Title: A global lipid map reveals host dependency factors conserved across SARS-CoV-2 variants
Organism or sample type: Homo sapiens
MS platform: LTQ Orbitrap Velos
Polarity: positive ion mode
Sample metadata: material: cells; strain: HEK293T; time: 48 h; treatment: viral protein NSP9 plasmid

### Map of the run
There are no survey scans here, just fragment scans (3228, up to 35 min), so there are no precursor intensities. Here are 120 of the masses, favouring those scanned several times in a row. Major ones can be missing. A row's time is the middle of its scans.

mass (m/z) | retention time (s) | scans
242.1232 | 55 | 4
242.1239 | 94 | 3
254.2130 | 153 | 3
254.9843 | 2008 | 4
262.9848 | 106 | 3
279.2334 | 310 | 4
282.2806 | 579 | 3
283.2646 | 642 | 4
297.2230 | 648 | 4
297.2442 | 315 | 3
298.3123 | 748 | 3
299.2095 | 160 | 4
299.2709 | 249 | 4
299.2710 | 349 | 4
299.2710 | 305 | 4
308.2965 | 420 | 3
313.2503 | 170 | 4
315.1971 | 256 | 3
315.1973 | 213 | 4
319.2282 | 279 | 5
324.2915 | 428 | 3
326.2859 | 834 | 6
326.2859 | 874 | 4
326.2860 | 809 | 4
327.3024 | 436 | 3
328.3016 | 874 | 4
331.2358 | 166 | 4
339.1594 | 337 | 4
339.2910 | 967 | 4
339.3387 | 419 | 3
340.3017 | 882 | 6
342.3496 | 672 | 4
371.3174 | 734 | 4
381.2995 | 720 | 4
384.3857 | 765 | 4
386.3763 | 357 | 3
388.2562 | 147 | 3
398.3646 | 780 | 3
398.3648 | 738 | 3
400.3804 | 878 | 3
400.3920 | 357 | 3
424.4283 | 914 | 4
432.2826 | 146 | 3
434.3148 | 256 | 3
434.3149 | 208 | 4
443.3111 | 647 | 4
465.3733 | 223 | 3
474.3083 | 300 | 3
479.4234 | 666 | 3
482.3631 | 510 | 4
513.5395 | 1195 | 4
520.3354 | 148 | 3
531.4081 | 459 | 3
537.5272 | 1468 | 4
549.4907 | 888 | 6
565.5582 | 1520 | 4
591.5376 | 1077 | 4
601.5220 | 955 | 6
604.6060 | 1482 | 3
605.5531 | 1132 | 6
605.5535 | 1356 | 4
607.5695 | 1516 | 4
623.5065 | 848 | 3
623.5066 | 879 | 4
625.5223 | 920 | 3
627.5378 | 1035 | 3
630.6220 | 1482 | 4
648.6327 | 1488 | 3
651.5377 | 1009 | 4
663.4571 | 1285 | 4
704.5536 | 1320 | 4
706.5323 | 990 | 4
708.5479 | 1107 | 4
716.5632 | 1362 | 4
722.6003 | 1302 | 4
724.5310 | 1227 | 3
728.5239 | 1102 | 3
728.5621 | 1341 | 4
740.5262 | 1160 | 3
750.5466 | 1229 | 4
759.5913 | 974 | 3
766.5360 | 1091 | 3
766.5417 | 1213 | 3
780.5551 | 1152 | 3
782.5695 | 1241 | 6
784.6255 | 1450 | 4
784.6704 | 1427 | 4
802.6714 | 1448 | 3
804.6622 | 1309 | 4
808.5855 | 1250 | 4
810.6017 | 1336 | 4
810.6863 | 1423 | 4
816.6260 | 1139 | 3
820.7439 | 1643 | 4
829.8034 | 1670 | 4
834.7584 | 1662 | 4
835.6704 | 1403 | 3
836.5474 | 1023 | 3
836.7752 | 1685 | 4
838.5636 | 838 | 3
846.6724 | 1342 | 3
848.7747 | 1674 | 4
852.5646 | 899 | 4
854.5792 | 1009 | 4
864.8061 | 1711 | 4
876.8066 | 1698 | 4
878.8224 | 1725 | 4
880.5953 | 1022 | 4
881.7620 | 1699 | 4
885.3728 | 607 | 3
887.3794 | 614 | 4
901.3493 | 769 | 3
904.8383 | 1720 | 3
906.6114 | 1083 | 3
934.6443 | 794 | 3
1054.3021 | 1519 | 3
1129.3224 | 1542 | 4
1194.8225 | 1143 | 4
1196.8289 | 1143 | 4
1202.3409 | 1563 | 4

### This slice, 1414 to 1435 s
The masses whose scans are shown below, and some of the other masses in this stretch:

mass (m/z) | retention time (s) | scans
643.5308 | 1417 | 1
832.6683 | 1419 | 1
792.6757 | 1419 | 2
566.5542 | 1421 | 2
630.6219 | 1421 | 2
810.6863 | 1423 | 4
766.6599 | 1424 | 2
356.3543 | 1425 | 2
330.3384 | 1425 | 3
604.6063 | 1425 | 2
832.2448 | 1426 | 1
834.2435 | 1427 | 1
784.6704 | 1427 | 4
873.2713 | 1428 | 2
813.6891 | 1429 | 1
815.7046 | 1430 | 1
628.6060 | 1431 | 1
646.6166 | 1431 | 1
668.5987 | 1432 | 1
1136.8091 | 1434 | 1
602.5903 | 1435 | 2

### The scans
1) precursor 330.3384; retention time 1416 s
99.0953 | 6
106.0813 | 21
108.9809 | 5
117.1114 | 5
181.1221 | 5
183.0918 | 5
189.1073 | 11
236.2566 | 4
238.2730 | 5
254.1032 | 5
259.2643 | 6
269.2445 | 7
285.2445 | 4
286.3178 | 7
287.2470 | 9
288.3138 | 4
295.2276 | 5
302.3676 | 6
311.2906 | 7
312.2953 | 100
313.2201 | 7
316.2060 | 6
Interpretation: Tentative composition C20H44NO2+. Some main peaks are unassigned, so the spectrum may be mixed.

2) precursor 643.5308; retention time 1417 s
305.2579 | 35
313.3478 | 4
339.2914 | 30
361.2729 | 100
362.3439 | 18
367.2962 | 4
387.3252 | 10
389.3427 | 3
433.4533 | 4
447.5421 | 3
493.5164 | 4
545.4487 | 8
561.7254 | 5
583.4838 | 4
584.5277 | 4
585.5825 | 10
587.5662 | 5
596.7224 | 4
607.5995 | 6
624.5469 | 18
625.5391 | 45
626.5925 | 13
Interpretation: Tentative composition C39H72NaO5+.
Peak formulas, by exact mass:
- 339.2914 C21H39O3+
- 361.2729 C21H38NaO3+
- 387.3252 C24H44NaO2+

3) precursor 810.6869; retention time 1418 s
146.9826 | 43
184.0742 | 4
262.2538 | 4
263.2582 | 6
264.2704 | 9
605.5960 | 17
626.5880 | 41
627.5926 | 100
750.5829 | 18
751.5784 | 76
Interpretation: Tentative composition C48H92NO8+.

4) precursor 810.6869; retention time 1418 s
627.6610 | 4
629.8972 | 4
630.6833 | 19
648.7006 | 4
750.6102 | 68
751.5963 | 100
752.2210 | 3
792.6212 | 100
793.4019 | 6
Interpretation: Tentative composition C48H92NO8+. A better scan would help confirm this. Some main peaks are unassigned, so the spectrum may be mixed.

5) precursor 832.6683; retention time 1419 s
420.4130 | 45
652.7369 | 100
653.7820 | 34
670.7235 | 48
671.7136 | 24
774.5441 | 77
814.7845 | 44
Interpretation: Tentative composition C48H91NNaO8+. Another ion of the same compound would help confirm this.

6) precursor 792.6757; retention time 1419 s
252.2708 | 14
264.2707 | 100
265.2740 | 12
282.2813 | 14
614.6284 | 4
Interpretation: Probably HexCer 42:2;O2, C48H91NO8, as [M+H-H2O]+. Estimated probability 0.81.
Peak formulas, by exact mass:
- 252.2708 C17H34N+
- 264.2707 C18H34N+
- 282.2813 C18H36NO+

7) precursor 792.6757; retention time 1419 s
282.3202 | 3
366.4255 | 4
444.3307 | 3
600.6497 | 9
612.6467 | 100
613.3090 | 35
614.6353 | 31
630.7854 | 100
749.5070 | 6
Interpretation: Tentative composition C48H90NO7+. Some main peaks are unassigned, so the spectrum may be mixed.

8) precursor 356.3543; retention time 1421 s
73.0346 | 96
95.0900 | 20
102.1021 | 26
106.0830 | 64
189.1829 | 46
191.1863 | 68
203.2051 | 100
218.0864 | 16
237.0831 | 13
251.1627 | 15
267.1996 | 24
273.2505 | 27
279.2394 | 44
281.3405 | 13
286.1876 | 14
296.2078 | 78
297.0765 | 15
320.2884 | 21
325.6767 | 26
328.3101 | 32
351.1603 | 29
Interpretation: Tentative composition C22H46NO2+. Some main peaks are unassigned, so the spectrum may be mixed.

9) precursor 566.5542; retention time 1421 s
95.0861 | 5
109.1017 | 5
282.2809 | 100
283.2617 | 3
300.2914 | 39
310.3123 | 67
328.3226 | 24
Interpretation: C36H72NO3+; most likely C36H71NO3 as [M+H]+. No structure assigned. Estimated probability 0.99. Class: Fatty Acyls.
Possible structures for C36H71NO3 [M+H]+ (probability):
- N-hexadecanoyl-N-(2-hydroxyethyl)octadecanamide, CCCCCCCCCCCCCCCCCC(=O)N(CCO)C(=O)CCCCCCCCCCCCCCC 6%
- CCCCCCCCCCCCCCCCCC(=O)NCCOC(=O)CCCCCCCCCCCCCCC (in silico) 3%
- CCCCCCCCCCCCCCCCCC(=O)OCCNC(=O)CCCCCCCCCCCCCCC (in silico) 3%
- something else 88%
Peak formulas, by exact mass:
- 95.0861 C7H11+
- 109.1017 C8H13+
- 282.2809 C18H36NO+
- 300.2914 C18H38NO2+
- 310.3123 C20H40NO+
- 328.3226 C20H42NO2+

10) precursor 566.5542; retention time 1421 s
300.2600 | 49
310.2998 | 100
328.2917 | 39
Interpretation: Ion formula C36H72NO3+; adduct and structure open. A better scan would help confirm this. Some main peaks are unassigned, so the spectrum may be mixed.

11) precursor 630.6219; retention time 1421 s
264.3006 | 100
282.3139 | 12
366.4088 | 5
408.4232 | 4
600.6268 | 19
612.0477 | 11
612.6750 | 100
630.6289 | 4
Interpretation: Ion formula C42H80NO2+; adduct and structure open. A better scan would help confirm this. Some main peaks are unassigned, so the spectrum may be mixed.

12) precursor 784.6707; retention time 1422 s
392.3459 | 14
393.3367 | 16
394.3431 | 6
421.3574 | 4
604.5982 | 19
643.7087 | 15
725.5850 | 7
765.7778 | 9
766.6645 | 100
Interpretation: Tentative composition C46H90NO8+.

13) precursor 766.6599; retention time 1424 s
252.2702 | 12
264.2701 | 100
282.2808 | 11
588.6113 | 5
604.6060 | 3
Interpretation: Ion formula C46H88NO7+; adduct and structure open. Estimated probability 1.00. Class: Sphingolipids.
Peak formulas, by exact mass:
- 252.2702 C17H34N+
- 264.2701 C18H34N+
- 282.2808 C18H36NO+
- 588.6113 C40H78NO+ (loss of C6H10O6)

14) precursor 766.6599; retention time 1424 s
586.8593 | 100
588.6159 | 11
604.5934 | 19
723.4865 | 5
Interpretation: Ion formula C46H88NO7+; adduct and structure open. A better scan would help confirm this. Some main peaks are unassigned, so the spectrum may be mixed.

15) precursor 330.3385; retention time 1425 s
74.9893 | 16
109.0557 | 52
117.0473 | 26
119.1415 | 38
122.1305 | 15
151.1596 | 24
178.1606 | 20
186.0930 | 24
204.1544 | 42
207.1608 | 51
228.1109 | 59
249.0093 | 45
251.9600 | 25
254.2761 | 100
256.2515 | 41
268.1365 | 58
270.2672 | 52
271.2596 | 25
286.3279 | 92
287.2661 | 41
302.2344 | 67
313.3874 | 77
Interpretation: Tentative composition C20H44NO2+. Some main peaks are unassigned, so the spectrum may be mixed.

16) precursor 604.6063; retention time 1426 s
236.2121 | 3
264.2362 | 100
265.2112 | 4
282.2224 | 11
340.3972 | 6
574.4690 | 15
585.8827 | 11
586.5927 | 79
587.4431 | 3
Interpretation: Ion formula C40H78NO2+; adduct and structure open. A better scan would help confirm this. Some main peaks are unassigned, so the spectrum may be mixed.

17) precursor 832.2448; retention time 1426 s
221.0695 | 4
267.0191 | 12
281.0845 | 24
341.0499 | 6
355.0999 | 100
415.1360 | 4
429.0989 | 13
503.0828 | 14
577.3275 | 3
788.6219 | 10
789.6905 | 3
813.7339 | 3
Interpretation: Likely siloxane background ion. A better scan would help confirm this. Estimated probability 0.93.

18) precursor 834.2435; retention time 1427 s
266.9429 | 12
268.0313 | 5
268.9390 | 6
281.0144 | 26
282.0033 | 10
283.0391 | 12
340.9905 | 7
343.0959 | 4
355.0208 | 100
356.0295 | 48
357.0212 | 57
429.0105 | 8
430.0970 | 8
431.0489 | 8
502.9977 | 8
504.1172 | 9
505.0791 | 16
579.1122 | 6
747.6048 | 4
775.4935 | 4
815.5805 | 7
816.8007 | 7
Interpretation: Likely siloxane background ion. A better scan would help confirm this. Estimated probability 0.93.

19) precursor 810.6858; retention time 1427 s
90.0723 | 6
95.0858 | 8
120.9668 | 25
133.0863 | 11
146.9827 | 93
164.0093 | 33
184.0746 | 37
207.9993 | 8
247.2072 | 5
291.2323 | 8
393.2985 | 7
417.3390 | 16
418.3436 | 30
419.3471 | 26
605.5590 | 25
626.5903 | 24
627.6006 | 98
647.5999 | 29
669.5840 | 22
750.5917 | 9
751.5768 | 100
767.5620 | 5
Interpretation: By mass alone: 133.0863 C6H13O3+, 95.0858 C7H11+. No confident formula. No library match.

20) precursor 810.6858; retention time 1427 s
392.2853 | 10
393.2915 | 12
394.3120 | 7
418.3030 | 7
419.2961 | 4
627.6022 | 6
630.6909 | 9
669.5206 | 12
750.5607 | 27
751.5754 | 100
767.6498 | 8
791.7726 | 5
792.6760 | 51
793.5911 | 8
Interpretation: Tentative composition C48H92NO8+.

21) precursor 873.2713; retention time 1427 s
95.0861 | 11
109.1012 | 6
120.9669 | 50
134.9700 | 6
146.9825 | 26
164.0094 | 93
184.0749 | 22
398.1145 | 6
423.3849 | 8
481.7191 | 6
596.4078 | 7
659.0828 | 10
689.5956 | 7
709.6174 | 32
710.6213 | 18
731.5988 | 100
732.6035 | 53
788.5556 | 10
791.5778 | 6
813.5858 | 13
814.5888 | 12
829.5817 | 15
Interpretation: By mass alone: 109.1012 C8H13+, 95.0861 C7H11+. No confident formula. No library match.

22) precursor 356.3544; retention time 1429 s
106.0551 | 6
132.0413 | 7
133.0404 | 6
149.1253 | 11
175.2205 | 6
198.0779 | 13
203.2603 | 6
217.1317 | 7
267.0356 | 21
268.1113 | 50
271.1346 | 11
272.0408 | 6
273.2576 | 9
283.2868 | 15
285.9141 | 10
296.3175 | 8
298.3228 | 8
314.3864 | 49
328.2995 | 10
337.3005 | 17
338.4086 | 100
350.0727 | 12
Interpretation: Tentative composition C22H46NO2+. Some main peaks are unassigned, so the spectrum may be mixed.

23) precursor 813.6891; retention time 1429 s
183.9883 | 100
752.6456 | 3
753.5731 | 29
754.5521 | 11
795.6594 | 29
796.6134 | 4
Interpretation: Tentative composition C47H94N2O6P+. A better scan would help confirm this.

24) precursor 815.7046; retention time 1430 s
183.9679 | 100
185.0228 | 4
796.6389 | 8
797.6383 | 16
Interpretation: Tentative composition C47H96N2O6P+. A better scan would help confirm this.

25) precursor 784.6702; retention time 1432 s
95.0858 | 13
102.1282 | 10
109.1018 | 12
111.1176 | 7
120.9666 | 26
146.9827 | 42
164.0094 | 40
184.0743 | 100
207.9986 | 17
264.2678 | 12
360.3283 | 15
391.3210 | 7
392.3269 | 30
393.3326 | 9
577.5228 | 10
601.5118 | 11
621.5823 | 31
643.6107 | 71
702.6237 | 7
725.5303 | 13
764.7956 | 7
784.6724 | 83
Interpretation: By mass alone: 111.1176 C8H15+, 109.1018 C8H13+, 102.1282 C6H16N+, 95.0858 C7H11+. No confident formula. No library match.

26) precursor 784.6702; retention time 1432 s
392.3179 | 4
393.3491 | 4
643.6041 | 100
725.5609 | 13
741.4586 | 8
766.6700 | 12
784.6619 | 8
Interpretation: Tentative composition C46H90NO8+. Estimated probability 0.51.
Peak formulas, by exact mass:
- 643.6041 C43H79O3+
- 784.6619 precursor

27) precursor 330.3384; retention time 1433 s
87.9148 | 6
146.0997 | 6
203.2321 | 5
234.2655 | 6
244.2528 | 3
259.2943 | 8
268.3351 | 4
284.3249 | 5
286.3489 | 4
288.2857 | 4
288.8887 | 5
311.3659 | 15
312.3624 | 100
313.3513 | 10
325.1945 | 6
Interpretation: Tentative composition C20H44NO2+. Some main peaks are unassigned, so the spectrum may be mixed.

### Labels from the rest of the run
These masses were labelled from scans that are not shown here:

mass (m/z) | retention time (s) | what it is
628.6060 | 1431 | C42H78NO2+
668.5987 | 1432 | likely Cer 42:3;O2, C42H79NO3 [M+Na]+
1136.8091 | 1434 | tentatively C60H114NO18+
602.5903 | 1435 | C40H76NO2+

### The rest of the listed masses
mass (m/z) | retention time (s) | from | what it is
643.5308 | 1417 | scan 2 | tentatively C39H72NaO5+
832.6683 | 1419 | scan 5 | tentatively C48H91NNaO8+
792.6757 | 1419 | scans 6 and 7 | likely HexCer 42:2;O2, C48H91NO8 [M+H-H2O]+
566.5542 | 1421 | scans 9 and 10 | probably C36H71NO3 [M+H]+
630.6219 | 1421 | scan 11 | probably C42H80NO2+ (the spectrum may be mixed)
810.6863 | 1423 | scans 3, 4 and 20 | tentatively C48H92NO8+
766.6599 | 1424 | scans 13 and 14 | C46H88NO7+
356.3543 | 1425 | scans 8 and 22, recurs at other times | tentatively C22H46NO2+ (the spectrum may be mixed) (perhaps background, or a peak's tail)
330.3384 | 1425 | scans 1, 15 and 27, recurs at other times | tentatively C20H44NO2+ (the spectrum may be mixed) (perhaps background, or a peak's tail)
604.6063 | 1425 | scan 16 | probably C40H78NO2+ (the spectrum may be mixed)
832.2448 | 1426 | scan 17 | probably a siloxane background ion
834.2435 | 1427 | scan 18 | probably a siloxane background ion
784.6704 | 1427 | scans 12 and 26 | tentatively C46H90NO8+
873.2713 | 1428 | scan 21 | not assigned
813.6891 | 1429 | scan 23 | tentatively C47H94N2O6P+
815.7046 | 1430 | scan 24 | tentatively C47H96N2O6P+
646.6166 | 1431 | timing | probably [M+H]+ of the molecule that gives 668.5987 (likely Cer 42:3;O2)

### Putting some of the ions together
- At 1432 s, 2 masses probably come from one molecule, likely Cer 42:3;O2 (C42H79NO3): 668.5987 [M+Na]+ and 646.6166 [M+H]+.